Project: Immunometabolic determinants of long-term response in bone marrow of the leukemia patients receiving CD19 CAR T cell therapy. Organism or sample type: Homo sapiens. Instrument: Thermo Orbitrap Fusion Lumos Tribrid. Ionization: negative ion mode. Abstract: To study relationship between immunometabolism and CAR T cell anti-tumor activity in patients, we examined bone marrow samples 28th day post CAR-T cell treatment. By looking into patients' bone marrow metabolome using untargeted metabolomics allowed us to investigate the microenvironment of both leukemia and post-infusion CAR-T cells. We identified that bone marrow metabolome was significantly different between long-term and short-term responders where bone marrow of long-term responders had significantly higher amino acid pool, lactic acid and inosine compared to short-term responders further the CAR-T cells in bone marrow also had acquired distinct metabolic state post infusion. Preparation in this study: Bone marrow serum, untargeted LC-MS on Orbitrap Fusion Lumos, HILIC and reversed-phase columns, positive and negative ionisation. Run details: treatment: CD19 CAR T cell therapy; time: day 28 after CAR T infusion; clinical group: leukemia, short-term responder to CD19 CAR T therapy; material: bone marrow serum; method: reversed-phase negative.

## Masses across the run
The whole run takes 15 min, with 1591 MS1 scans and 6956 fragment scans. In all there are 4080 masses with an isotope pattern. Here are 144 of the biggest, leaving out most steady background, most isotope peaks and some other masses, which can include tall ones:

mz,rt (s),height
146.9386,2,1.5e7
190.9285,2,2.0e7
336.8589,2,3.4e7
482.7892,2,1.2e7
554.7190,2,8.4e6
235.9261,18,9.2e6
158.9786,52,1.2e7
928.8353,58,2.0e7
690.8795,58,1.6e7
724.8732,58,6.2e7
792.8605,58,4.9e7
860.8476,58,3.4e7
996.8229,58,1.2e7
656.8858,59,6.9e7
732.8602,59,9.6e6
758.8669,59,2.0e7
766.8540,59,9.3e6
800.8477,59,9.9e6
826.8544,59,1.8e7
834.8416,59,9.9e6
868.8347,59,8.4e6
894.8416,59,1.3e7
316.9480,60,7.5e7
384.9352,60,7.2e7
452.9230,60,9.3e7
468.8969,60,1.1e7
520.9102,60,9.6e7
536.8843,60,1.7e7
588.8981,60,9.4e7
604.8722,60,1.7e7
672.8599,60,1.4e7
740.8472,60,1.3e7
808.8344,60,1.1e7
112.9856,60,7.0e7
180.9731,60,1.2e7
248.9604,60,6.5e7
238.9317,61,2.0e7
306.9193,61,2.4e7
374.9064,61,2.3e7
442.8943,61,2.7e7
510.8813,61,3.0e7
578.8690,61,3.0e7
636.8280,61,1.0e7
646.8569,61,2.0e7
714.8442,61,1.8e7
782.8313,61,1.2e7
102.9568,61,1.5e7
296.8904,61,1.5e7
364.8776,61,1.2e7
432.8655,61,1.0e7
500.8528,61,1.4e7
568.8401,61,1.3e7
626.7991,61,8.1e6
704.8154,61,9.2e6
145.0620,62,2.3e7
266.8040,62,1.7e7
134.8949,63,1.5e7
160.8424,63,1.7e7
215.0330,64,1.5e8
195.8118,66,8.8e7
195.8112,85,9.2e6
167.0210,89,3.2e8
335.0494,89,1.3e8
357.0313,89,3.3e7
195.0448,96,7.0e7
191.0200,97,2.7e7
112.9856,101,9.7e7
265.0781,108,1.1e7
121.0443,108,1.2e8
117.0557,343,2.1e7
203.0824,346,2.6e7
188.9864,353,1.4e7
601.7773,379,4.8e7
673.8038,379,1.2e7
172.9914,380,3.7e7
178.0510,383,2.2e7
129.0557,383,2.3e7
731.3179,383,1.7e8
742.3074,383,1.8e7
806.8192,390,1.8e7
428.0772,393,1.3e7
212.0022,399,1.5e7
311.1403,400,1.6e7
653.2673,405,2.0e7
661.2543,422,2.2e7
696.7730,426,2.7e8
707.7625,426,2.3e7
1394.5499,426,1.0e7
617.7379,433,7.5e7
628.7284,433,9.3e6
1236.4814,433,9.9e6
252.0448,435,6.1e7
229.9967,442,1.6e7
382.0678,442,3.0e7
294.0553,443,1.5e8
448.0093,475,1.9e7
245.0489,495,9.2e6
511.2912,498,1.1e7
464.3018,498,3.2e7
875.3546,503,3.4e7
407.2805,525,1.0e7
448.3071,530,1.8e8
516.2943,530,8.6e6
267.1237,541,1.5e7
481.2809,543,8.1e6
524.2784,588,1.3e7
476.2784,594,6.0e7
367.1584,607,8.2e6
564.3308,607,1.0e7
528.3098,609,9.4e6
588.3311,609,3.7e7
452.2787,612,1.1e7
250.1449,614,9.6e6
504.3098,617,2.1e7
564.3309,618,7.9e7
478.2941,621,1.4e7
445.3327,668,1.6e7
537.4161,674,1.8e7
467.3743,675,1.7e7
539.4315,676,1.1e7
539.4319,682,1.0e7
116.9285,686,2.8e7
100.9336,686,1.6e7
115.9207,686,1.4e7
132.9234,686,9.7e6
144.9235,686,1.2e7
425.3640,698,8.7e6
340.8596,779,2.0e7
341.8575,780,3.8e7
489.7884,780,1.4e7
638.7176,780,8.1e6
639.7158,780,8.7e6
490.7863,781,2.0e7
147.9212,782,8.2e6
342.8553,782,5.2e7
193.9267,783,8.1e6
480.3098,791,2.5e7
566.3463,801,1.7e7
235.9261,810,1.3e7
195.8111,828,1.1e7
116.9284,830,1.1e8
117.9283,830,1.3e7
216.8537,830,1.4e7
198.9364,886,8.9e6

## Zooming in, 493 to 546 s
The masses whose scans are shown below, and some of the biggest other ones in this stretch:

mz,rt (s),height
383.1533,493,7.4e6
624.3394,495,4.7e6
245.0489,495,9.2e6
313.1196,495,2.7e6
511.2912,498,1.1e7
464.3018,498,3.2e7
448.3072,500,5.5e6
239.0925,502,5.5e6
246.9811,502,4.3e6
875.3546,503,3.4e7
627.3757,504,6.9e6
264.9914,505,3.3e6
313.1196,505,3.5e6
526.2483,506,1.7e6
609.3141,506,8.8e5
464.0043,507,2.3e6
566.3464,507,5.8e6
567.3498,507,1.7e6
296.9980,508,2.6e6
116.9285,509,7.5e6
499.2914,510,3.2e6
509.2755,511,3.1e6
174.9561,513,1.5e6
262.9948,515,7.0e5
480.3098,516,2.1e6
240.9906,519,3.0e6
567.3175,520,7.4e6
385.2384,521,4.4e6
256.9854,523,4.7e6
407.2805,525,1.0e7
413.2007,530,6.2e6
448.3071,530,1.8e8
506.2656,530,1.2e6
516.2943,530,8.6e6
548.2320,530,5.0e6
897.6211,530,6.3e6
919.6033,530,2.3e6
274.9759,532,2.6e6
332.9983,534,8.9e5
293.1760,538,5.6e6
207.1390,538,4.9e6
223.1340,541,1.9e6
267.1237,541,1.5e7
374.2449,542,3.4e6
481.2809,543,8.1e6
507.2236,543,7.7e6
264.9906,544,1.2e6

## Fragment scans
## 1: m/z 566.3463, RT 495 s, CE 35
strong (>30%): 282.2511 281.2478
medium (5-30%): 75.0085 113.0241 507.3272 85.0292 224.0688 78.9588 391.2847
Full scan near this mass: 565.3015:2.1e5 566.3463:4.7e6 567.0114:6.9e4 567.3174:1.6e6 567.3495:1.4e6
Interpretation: Ion formula C27H53NO9P-; adduct and structure open. Likely class: Glycerophospholipids.
Peaks: 75.0085 C2H3O3-; 78.9588 O3P-; 85.0292 C4H5O2-; 113.0241 C5H5O3-; 224.0688 C7H15NO5P-; 281.2478 C18H33O2-

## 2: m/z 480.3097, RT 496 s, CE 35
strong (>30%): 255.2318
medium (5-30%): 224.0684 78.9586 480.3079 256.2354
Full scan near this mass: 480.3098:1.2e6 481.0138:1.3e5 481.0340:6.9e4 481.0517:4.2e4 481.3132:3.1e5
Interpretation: Likely formula C23H48NO7P ([M-H]-, ion C23H47NO7P-). Likely class: Glycerophospholipids.
Peaks: 78.9586 O3P-; 224.0684 C7H15NO5P-; 255.2318 C16H31O2-; 480.3079 C23H47NO7P- precursor

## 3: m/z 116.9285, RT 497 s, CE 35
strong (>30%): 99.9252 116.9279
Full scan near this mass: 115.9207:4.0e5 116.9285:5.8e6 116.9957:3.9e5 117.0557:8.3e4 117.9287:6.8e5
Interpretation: Likely inorganic or metal-containing ion. This scan alone may not settle the call.

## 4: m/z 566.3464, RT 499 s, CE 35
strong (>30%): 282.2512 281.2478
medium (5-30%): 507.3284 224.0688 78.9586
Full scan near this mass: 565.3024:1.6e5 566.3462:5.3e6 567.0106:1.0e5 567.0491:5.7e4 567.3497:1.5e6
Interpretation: Ion formula C27H53NO9P-; adduct and structure open. Much of the strong signal is not assigned to this ion.

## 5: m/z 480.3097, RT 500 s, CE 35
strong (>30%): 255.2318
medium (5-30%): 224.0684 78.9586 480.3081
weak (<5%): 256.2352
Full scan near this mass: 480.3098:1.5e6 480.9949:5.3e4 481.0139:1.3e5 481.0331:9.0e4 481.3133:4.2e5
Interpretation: Likely formula C23H48NO7P ([M-H]-, ion C23H47NO7P-). Likely class: Glycerophospholipids.
Peaks: 78.9586 O3P-; 224.0684 C7H15NO5P-; 255.2318 C16H31O2-; 480.3081 C23H47NO7P- precursor

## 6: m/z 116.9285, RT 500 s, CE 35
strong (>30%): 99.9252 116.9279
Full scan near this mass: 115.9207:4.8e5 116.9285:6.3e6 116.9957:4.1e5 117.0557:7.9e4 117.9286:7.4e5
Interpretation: Likely inorganic or metal-containing ion. This scan alone may not settle the call.

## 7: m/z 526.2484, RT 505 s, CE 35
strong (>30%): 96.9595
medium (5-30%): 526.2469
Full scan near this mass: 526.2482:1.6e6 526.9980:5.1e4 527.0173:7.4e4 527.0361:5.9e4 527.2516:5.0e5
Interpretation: Likely formula C26H41NO8S ([M-H]-, ion C26H40NO8S-). This scan alone may not settle the call.
Peaks: 96.9595 HO4S-; 526.2469 C26H40NO8S- precursor
Structure candidates for C26H41NO8S [M-H]-, most likely first: CC(CCC(=O)NCC(=O)O)C1CCC2C3C(O)C=C4CC(OS(=O)(=O)O)CCC4(C)C3CCC12C: 0.35; other: 0.65

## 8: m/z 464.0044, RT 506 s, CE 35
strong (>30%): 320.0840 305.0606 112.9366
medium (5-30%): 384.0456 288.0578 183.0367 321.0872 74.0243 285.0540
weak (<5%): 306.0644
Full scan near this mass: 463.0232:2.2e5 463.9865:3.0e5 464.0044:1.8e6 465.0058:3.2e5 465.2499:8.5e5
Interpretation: Neutral losses: SO3 to 384.0456.

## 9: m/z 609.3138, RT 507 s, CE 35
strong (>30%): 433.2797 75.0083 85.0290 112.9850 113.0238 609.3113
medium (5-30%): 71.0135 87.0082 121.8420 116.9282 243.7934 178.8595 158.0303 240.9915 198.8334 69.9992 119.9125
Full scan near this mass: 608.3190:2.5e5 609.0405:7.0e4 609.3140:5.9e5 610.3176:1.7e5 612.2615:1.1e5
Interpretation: Neutral losses: C6H8O6 to 433.2797.

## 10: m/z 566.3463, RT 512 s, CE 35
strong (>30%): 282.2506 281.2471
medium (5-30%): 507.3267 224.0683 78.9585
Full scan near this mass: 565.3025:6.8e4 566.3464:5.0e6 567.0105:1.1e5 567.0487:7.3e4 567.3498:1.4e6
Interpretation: Ion formula C27H53NO9P-; adduct and structure open.

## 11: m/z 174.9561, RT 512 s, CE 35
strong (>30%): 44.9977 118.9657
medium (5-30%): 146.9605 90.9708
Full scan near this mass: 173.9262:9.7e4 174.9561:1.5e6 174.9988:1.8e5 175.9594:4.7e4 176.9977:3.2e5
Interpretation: Likely inorganic or metal-containing ion.

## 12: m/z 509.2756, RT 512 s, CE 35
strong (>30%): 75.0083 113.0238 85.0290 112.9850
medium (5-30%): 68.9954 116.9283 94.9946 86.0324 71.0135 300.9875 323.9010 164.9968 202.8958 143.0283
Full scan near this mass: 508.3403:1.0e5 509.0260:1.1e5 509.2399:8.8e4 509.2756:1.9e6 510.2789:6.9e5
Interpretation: Best ion formula, uncertain: C27H41O9-.
Peaks: 71.0135 C3H3O2-; 75.0083 C2H3O3-; 85.0290 C4H5O2-; 113.0238 C5H5O3-
Structure candidates for C27H42O9 [M-H]-, most likely first: CC12CCC(OC3OC(C(=O)O)C(O)C(O)C3O)CC1CCC1C2CCC2(C)C(C(=O)CO)CCC12: 0.12; 17alpha-hydroxypregnanolone glucuronide, CC(=O)C1(O)CCC2C3CCC4CC(OC5OC(C(=O)O)C(O)C(O)C5O)CCC4(C)C3CCC21C: 0.05; other: 0.83

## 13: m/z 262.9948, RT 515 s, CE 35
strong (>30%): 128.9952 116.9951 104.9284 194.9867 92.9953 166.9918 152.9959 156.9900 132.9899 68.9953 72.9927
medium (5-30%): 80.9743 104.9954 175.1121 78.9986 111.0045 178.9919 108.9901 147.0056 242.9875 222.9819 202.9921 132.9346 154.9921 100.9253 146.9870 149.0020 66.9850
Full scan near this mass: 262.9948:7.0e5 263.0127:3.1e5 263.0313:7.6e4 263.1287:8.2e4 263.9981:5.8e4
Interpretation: Neutral losses: HF to 242.9875.

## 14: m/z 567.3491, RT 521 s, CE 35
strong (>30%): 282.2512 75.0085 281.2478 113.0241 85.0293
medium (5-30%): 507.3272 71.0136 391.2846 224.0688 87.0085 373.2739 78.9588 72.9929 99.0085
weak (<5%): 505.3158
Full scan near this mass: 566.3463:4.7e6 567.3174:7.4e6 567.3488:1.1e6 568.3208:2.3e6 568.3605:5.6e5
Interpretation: Ion formula C27H53NO9P-; adduct and structure open. Likely class: Glycerophospholipids. What was isolated is the M+1 isotope of that ion. The spectrum may be mixed.

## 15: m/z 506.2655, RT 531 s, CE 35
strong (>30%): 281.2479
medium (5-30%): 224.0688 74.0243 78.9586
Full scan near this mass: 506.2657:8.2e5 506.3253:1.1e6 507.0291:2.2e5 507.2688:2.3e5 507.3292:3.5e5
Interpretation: Candidate ion formulas, none certain: C20H46NO9P2-, score 0.60. Assuming C20H46NO9P2-: assigned ions: 281.2479 C18H33O2-, 224.0688 C7H15NO5P-, 78.9586 O3P-, 74.0243 C2H4NO2-. The spectrum may be mixed.

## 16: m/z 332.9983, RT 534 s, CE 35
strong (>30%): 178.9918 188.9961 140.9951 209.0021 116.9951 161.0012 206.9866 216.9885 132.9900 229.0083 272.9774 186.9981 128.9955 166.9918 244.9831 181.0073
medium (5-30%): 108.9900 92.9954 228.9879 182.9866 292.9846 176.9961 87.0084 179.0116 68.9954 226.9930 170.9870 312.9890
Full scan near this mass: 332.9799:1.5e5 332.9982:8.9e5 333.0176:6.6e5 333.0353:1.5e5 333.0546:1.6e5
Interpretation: No confident match or formula. The spectrum may be mixed.

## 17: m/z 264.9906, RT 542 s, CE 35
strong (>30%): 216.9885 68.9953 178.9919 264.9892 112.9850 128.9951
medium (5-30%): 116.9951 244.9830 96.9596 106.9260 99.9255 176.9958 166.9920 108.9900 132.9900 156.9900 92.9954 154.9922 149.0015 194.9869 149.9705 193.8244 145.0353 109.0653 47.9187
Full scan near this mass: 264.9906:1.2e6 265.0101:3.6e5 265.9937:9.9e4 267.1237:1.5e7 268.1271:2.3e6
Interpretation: Neutral losses: HF to 244.9830.

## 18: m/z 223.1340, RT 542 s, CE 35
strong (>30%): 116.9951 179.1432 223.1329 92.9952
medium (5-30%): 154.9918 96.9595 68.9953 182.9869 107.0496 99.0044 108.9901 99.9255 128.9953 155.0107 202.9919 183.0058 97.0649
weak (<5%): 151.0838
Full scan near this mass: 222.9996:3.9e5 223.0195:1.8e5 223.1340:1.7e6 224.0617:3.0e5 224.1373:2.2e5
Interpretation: Likely formula C13H20O3 ([M-H]-, ion C13H19O3-). Much of the strong signal is not assigned to this ion.

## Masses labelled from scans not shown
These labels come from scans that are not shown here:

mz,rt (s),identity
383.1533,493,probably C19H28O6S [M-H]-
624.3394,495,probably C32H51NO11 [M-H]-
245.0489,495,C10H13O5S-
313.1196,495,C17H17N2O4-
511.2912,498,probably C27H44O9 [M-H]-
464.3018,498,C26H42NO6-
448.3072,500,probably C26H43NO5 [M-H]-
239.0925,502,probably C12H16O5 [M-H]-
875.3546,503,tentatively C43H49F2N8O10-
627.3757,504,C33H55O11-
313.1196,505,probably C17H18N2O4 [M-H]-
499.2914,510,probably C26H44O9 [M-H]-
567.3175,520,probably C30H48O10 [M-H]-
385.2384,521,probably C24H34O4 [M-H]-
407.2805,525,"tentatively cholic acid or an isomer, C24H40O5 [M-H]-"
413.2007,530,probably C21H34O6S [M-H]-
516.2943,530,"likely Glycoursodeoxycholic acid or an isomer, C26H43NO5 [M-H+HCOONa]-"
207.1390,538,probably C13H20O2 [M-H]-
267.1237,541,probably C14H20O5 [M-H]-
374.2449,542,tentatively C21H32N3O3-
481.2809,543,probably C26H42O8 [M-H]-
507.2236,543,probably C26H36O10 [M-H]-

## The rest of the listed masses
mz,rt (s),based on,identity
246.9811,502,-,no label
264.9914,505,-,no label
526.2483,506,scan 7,probably C26H41NO8S [M-H]-
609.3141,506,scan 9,no label
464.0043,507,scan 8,no label
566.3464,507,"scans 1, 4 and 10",C27H53NO9P-
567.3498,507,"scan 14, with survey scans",probably an isotope peak of 566.3464
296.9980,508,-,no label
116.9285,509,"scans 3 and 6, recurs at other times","probably an inorganic or metal-containing ion (perhaps background, or a peak's tail)"
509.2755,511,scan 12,tentatively C27H41O9-
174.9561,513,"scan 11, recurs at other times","probably an inorganic or metal-containing ion (perhaps background, or a peak's tail)"
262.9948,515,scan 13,no label
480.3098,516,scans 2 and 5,probably C23H48NO7P [M-H]-
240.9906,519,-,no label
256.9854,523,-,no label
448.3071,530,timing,probably [M-H]- of the molecule that gives 516.2943 (likely Glycoursodeoxycholic acid or an isomer)
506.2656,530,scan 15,no label
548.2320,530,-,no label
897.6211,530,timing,probably [2M-H]- of the molecule that gives 516.2943 (likely Glycoursodeoxycholic acid or an isomer)
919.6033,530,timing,probably [2M+Na-2H]- of the molecule that gives 516.2943 (likely Glycoursodeoxycholic acid or an isomer)
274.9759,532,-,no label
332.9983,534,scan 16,no label
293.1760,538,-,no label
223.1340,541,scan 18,probably C13H20O3 [M-H]- (the spectrum may be mixed)
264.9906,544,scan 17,no label

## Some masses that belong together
- At 530 s, 4 masses probably come from one molecule, likely Glycoursodeoxycholic acid or an isomer (C26H43NO5): 516.2943 [M-H+HCOONa]-, 448.3071 [M-H]-, 897.6211 [2M-H]- and 919.6033 [2M+Na-2H]-.